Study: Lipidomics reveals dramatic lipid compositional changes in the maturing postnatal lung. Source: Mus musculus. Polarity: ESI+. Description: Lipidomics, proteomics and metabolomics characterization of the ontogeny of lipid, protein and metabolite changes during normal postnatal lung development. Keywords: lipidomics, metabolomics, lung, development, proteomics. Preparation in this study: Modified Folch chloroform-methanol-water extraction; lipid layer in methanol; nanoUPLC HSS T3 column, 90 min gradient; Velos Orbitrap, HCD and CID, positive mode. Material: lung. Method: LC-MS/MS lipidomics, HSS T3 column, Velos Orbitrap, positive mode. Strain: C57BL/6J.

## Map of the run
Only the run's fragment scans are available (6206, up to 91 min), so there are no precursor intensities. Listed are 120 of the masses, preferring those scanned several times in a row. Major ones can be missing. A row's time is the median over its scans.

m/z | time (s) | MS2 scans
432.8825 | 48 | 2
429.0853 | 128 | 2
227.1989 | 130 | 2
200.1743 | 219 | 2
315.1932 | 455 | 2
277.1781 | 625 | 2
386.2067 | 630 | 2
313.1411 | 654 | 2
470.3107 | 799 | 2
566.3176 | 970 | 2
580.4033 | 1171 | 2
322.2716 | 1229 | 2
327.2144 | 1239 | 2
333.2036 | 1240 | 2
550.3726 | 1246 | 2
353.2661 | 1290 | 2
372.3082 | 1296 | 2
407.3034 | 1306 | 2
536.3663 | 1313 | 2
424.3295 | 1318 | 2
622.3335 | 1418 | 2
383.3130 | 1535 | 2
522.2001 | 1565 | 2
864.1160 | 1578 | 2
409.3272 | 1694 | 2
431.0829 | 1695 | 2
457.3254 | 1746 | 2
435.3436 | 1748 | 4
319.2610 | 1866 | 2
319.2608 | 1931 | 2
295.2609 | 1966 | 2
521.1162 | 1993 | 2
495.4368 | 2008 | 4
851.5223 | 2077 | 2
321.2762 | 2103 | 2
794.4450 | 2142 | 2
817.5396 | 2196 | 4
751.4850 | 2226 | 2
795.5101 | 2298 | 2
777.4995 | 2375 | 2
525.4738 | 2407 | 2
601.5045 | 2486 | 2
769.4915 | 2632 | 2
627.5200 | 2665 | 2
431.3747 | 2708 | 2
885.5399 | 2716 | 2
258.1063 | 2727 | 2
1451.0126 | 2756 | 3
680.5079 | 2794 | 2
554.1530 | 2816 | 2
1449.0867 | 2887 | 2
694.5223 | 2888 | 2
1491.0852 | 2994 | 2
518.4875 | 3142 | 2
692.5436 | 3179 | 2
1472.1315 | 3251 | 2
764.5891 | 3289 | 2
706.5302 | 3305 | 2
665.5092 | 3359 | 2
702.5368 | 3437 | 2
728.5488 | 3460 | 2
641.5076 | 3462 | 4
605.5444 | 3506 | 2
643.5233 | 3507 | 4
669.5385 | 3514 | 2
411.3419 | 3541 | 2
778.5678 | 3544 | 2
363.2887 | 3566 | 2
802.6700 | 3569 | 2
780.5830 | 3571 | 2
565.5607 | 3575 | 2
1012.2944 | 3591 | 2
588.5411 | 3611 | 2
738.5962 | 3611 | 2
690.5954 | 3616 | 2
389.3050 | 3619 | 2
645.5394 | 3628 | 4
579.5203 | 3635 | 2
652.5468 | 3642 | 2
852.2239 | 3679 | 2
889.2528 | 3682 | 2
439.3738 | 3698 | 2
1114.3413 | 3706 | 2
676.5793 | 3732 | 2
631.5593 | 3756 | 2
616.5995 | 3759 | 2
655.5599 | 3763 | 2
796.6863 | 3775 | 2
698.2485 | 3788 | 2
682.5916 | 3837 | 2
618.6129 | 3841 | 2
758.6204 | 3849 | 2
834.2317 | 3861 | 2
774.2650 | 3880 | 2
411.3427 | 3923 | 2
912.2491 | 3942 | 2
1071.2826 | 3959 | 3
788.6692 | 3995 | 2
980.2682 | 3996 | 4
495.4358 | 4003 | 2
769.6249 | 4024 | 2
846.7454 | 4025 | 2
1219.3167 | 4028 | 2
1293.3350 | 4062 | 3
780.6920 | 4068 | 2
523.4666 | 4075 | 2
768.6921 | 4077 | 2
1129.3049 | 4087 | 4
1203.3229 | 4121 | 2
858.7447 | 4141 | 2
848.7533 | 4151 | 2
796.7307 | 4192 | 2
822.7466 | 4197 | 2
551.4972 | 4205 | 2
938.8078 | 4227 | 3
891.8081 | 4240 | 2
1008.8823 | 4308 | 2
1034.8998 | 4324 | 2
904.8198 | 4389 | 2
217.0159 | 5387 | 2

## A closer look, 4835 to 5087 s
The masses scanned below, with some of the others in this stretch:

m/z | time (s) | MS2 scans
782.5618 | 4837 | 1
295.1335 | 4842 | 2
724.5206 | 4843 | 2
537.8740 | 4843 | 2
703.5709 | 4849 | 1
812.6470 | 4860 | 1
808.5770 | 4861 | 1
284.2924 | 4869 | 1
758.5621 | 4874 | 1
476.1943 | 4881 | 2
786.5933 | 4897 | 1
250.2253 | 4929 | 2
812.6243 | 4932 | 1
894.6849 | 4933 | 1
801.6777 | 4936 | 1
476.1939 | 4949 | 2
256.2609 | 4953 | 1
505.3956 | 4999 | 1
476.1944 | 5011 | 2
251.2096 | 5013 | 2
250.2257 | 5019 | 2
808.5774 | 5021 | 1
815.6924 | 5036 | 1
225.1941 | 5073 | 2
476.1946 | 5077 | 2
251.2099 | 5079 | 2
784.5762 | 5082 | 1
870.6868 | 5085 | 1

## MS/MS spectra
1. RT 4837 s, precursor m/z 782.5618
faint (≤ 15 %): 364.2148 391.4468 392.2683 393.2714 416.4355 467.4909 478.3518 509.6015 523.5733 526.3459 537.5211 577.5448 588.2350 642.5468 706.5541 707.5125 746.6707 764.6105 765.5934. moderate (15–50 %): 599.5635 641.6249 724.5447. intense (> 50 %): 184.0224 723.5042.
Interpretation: Best ion formula, uncertain: C44H81NO8P+.

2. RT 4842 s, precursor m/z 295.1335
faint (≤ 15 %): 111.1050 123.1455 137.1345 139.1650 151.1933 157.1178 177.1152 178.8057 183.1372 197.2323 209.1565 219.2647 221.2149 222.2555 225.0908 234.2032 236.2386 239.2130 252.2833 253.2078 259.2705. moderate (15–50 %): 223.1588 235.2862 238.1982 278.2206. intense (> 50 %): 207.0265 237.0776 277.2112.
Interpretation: Reads as siloxane background ion. A better scan would help confirm this. Estimated probability 0.93.

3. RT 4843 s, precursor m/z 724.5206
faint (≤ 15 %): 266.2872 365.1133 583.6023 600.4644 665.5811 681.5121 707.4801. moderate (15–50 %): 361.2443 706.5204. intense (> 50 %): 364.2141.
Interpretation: Ion formula C41H75NO7P+; adduct and structure open. Estimated probability 0.98. Class: Glycerophospholipids. A better scan would help confirm this.
Assigned peaks: m/z 364.2141 C21H33O3P+•

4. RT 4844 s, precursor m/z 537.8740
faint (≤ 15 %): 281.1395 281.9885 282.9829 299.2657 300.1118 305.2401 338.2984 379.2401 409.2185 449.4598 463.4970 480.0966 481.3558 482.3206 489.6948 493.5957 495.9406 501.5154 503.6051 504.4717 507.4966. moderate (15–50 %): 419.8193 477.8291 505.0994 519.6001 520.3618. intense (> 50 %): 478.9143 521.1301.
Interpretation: Reads as inorganic or metal-containing ion. A better scan would help confirm this. Estimated probability 0.78.

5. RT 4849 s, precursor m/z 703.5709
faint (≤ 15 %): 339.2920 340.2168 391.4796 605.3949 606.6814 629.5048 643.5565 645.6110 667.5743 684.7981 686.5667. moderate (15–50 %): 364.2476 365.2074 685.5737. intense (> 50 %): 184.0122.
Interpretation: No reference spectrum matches. Tentative formulas, best first: C39H80N2O6P+ 0.10.

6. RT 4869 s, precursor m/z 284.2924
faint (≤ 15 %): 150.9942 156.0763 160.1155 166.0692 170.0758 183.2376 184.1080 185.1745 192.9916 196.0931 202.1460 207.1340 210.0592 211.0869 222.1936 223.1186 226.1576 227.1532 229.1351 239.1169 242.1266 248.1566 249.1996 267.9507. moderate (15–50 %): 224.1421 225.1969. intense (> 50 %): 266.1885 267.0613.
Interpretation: Best ion formula, uncertain: C18H38NO+. Much of the strong signal is not assigned to this ion.

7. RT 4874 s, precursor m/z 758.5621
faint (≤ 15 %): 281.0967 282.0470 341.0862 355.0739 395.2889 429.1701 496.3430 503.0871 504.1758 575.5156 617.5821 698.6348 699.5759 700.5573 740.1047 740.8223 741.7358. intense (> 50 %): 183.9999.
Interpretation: Tentatively the lipid PC 34:2 (C42H80NO8P, [M+H]+). Estimated probability 0.57.
Assigned peaks: m/z 183.9999 C3H7NO6P+

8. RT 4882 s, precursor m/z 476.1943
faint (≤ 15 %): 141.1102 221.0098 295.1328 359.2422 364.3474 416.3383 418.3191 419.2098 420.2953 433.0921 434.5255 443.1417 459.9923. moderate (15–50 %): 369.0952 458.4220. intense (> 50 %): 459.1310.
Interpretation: Reads as siloxane background ion. A better scan would help confirm this. Estimated probability 0.93.

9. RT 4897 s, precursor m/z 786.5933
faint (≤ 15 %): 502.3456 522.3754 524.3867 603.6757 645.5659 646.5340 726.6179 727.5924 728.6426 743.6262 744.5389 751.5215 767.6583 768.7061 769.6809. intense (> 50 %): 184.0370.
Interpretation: Best ion formula, uncertain: C44H85NO8P+.

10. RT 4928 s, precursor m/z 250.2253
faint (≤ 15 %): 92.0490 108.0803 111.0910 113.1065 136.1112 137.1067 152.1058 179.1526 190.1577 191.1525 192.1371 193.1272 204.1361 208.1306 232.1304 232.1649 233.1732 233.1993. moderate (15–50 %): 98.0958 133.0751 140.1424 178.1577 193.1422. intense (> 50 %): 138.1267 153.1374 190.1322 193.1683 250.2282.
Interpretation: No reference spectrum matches. No formula scored well. Low-mass fragments fit 153.1374 C9H17N2+, 140.1424 C9H18N+, 138.1267 C9H16N+, 137.1067 C8H13N2+, 136.1112 C9H14N+, 113.1065 C6H13N2+, 111.0910 C6H11N2+, 98.0958 C6H12N+.

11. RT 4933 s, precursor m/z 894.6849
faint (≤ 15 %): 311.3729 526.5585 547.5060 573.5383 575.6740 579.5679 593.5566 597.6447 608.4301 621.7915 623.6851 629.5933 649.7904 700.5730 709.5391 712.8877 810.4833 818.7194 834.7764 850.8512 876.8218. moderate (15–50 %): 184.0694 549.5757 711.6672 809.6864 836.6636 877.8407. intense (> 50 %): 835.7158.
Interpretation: Best ion formula, uncertain: C52H97NO8P+. Much of the strong signal is not assigned to this ion.

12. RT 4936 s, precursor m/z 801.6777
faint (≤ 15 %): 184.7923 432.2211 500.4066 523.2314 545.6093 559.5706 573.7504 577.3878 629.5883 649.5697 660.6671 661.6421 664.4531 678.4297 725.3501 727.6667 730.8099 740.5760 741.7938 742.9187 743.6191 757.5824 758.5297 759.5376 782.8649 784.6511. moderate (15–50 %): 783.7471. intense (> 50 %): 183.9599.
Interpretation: Best ion formula, uncertain: C46H94N2O6P+. Much of the strong signal is not assigned to this ion.

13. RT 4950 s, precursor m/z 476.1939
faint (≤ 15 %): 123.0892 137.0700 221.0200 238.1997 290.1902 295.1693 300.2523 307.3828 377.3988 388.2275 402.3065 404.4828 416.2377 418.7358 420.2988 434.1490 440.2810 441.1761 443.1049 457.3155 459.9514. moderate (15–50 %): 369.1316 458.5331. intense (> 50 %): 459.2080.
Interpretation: Reads as siloxane background ion. A better scan would help confirm this. Estimated probability 0.93.

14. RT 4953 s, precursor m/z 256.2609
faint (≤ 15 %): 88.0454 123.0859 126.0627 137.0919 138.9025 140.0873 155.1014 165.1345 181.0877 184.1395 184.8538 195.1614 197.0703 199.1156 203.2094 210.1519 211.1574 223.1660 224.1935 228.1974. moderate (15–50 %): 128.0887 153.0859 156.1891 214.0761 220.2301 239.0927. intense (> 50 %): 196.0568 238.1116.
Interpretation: Best ion formula, uncertain: C16H34NO+. Much of the strong signal is not assigned to this ion.

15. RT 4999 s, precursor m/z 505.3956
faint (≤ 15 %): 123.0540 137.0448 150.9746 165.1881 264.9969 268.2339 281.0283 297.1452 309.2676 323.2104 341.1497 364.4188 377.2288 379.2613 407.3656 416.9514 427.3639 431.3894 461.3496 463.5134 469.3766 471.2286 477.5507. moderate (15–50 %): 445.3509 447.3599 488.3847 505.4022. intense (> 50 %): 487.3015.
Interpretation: Best ion formula, uncertain: C30H53N2O4+. A better scan would help confirm this. Much of the strong signal is not assigned to this ion.

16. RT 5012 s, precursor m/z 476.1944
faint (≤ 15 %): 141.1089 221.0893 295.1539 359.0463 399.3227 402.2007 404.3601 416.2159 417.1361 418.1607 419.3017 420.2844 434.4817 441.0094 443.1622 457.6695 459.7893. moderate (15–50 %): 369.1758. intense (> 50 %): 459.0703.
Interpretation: Reads as siloxane background ion. A better scan would help confirm this. Estimated probability 0.93.

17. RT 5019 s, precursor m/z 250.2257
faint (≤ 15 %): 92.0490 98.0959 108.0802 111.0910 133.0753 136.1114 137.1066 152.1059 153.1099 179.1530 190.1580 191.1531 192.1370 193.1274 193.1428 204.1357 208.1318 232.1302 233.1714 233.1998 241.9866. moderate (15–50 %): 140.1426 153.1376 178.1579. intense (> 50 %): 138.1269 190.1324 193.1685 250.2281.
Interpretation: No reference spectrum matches. No formula scored well. Low-mass fragments fit 153.1376 C9H17N2+, 140.1426 C9H18N+, 138.1269 C9H16N+, 136.1114 C9H14N+, 108.0802 C7H10N+, 98.0959 C6H12N+.

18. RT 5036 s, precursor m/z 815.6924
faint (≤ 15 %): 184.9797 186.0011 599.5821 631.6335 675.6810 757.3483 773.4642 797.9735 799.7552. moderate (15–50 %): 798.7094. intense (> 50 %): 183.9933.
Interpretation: Best ion formula, uncertain: C47H96N2O6P+.

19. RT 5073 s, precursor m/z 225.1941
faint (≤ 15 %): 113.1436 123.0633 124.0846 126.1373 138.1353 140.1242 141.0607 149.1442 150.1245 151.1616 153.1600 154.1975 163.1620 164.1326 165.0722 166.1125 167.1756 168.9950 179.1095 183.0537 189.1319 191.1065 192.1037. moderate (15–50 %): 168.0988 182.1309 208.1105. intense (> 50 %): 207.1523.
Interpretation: Ion formula C13H25N2O+; adduct and structure open. A better scan would help confirm this. Much of the strong signal is not assigned to this ion.

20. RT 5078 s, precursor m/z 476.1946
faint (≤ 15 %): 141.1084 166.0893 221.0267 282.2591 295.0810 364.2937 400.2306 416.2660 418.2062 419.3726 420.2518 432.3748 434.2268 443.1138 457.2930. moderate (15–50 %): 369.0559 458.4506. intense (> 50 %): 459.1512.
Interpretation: Reads as siloxane background ion. A better scan would help confirm this. Estimated probability 0.93.

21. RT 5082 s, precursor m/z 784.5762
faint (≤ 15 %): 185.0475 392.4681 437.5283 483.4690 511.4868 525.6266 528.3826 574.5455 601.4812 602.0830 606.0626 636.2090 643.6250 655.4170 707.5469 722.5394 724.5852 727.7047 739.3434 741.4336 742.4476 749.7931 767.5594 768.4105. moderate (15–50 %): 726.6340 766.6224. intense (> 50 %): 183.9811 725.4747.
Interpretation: Best ion formula, uncertain: C42H84NNaO8P+. Another ion of the same compound would help confirm this.

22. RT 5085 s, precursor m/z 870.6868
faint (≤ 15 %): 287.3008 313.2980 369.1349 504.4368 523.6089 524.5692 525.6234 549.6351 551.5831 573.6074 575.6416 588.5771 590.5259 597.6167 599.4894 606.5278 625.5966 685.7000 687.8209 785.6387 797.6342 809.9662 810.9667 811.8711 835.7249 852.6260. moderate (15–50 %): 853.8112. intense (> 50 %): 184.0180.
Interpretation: Best ion formula, uncertain: C50H97NO8P+. Much of the strong signal is not assigned to this ion.

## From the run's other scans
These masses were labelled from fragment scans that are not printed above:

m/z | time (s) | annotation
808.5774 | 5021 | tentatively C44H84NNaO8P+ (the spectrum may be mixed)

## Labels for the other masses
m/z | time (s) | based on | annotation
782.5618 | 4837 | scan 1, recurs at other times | tentatively C44H81NO8P+ (perhaps background, or a peak's tail)
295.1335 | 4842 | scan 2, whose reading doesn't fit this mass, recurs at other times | not assigned (perhaps background, or a peak's tail)
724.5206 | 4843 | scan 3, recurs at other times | probably C41H75NO7P+ (perhaps background, or a peak's tail)
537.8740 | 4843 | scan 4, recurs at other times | probably an inorganic or metal-containing ion (perhaps background, or a peak's tail)
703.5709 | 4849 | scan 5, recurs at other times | not assigned (perhaps background, or a peak's tail)
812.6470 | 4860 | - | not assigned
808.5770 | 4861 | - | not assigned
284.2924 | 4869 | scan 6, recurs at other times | tentatively C18H38NO+ (the spectrum may be mixed) (perhaps background, or a peak's tail)
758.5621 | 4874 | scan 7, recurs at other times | tentatively PC 34:2, C42H80NO8P [M+H]+ (perhaps background, or a peak's tail)
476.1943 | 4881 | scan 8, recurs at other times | probably a siloxane background ion (perhaps background, or a peak's tail)
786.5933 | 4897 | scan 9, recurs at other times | tentatively C44H85NO8P+ (perhaps background, or a peak's tail)
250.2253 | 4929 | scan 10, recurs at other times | not assigned (perhaps background, or a peak's tail)
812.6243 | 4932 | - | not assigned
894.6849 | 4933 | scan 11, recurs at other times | tentatively C52H97NO8P+ (the spectrum may be mixed) (perhaps background, or a peak's tail)
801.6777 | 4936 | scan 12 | tentatively C46H94N2O6P+ (the spectrum may be mixed)
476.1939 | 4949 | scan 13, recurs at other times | probably a siloxane background ion (perhaps background, or a peak's tail)
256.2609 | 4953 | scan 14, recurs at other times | tentatively C16H34NO+ (the spectrum may be mixed) (perhaps background, or a peak's tail)
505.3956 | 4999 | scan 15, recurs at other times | tentatively C30H53N2O4+ (the spectrum may be mixed) (perhaps background, or a peak's tail)
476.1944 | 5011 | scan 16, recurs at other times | probably a siloxane background ion (perhaps background, or a peak's tail)
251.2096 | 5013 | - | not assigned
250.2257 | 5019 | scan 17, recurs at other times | not assigned (perhaps background, or a peak's tail)
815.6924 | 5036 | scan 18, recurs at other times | tentatively C47H96N2O6P+ (perhaps background, or a peak's tail)
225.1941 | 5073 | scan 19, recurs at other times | probably C13H25N2O+ (the spectrum may be mixed) (perhaps background, or a peak's tail)
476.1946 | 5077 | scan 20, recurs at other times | probably a siloxane background ion (perhaps background, or a peak's tail)
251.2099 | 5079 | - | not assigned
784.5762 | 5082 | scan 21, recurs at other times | tentatively C42H84NNaO8P+ (perhaps background, or a peak's tail)
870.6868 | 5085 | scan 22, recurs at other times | tentatively C50H97NO8P+ (the spectrum may be mixed) (perhaps background, or a peak's tail)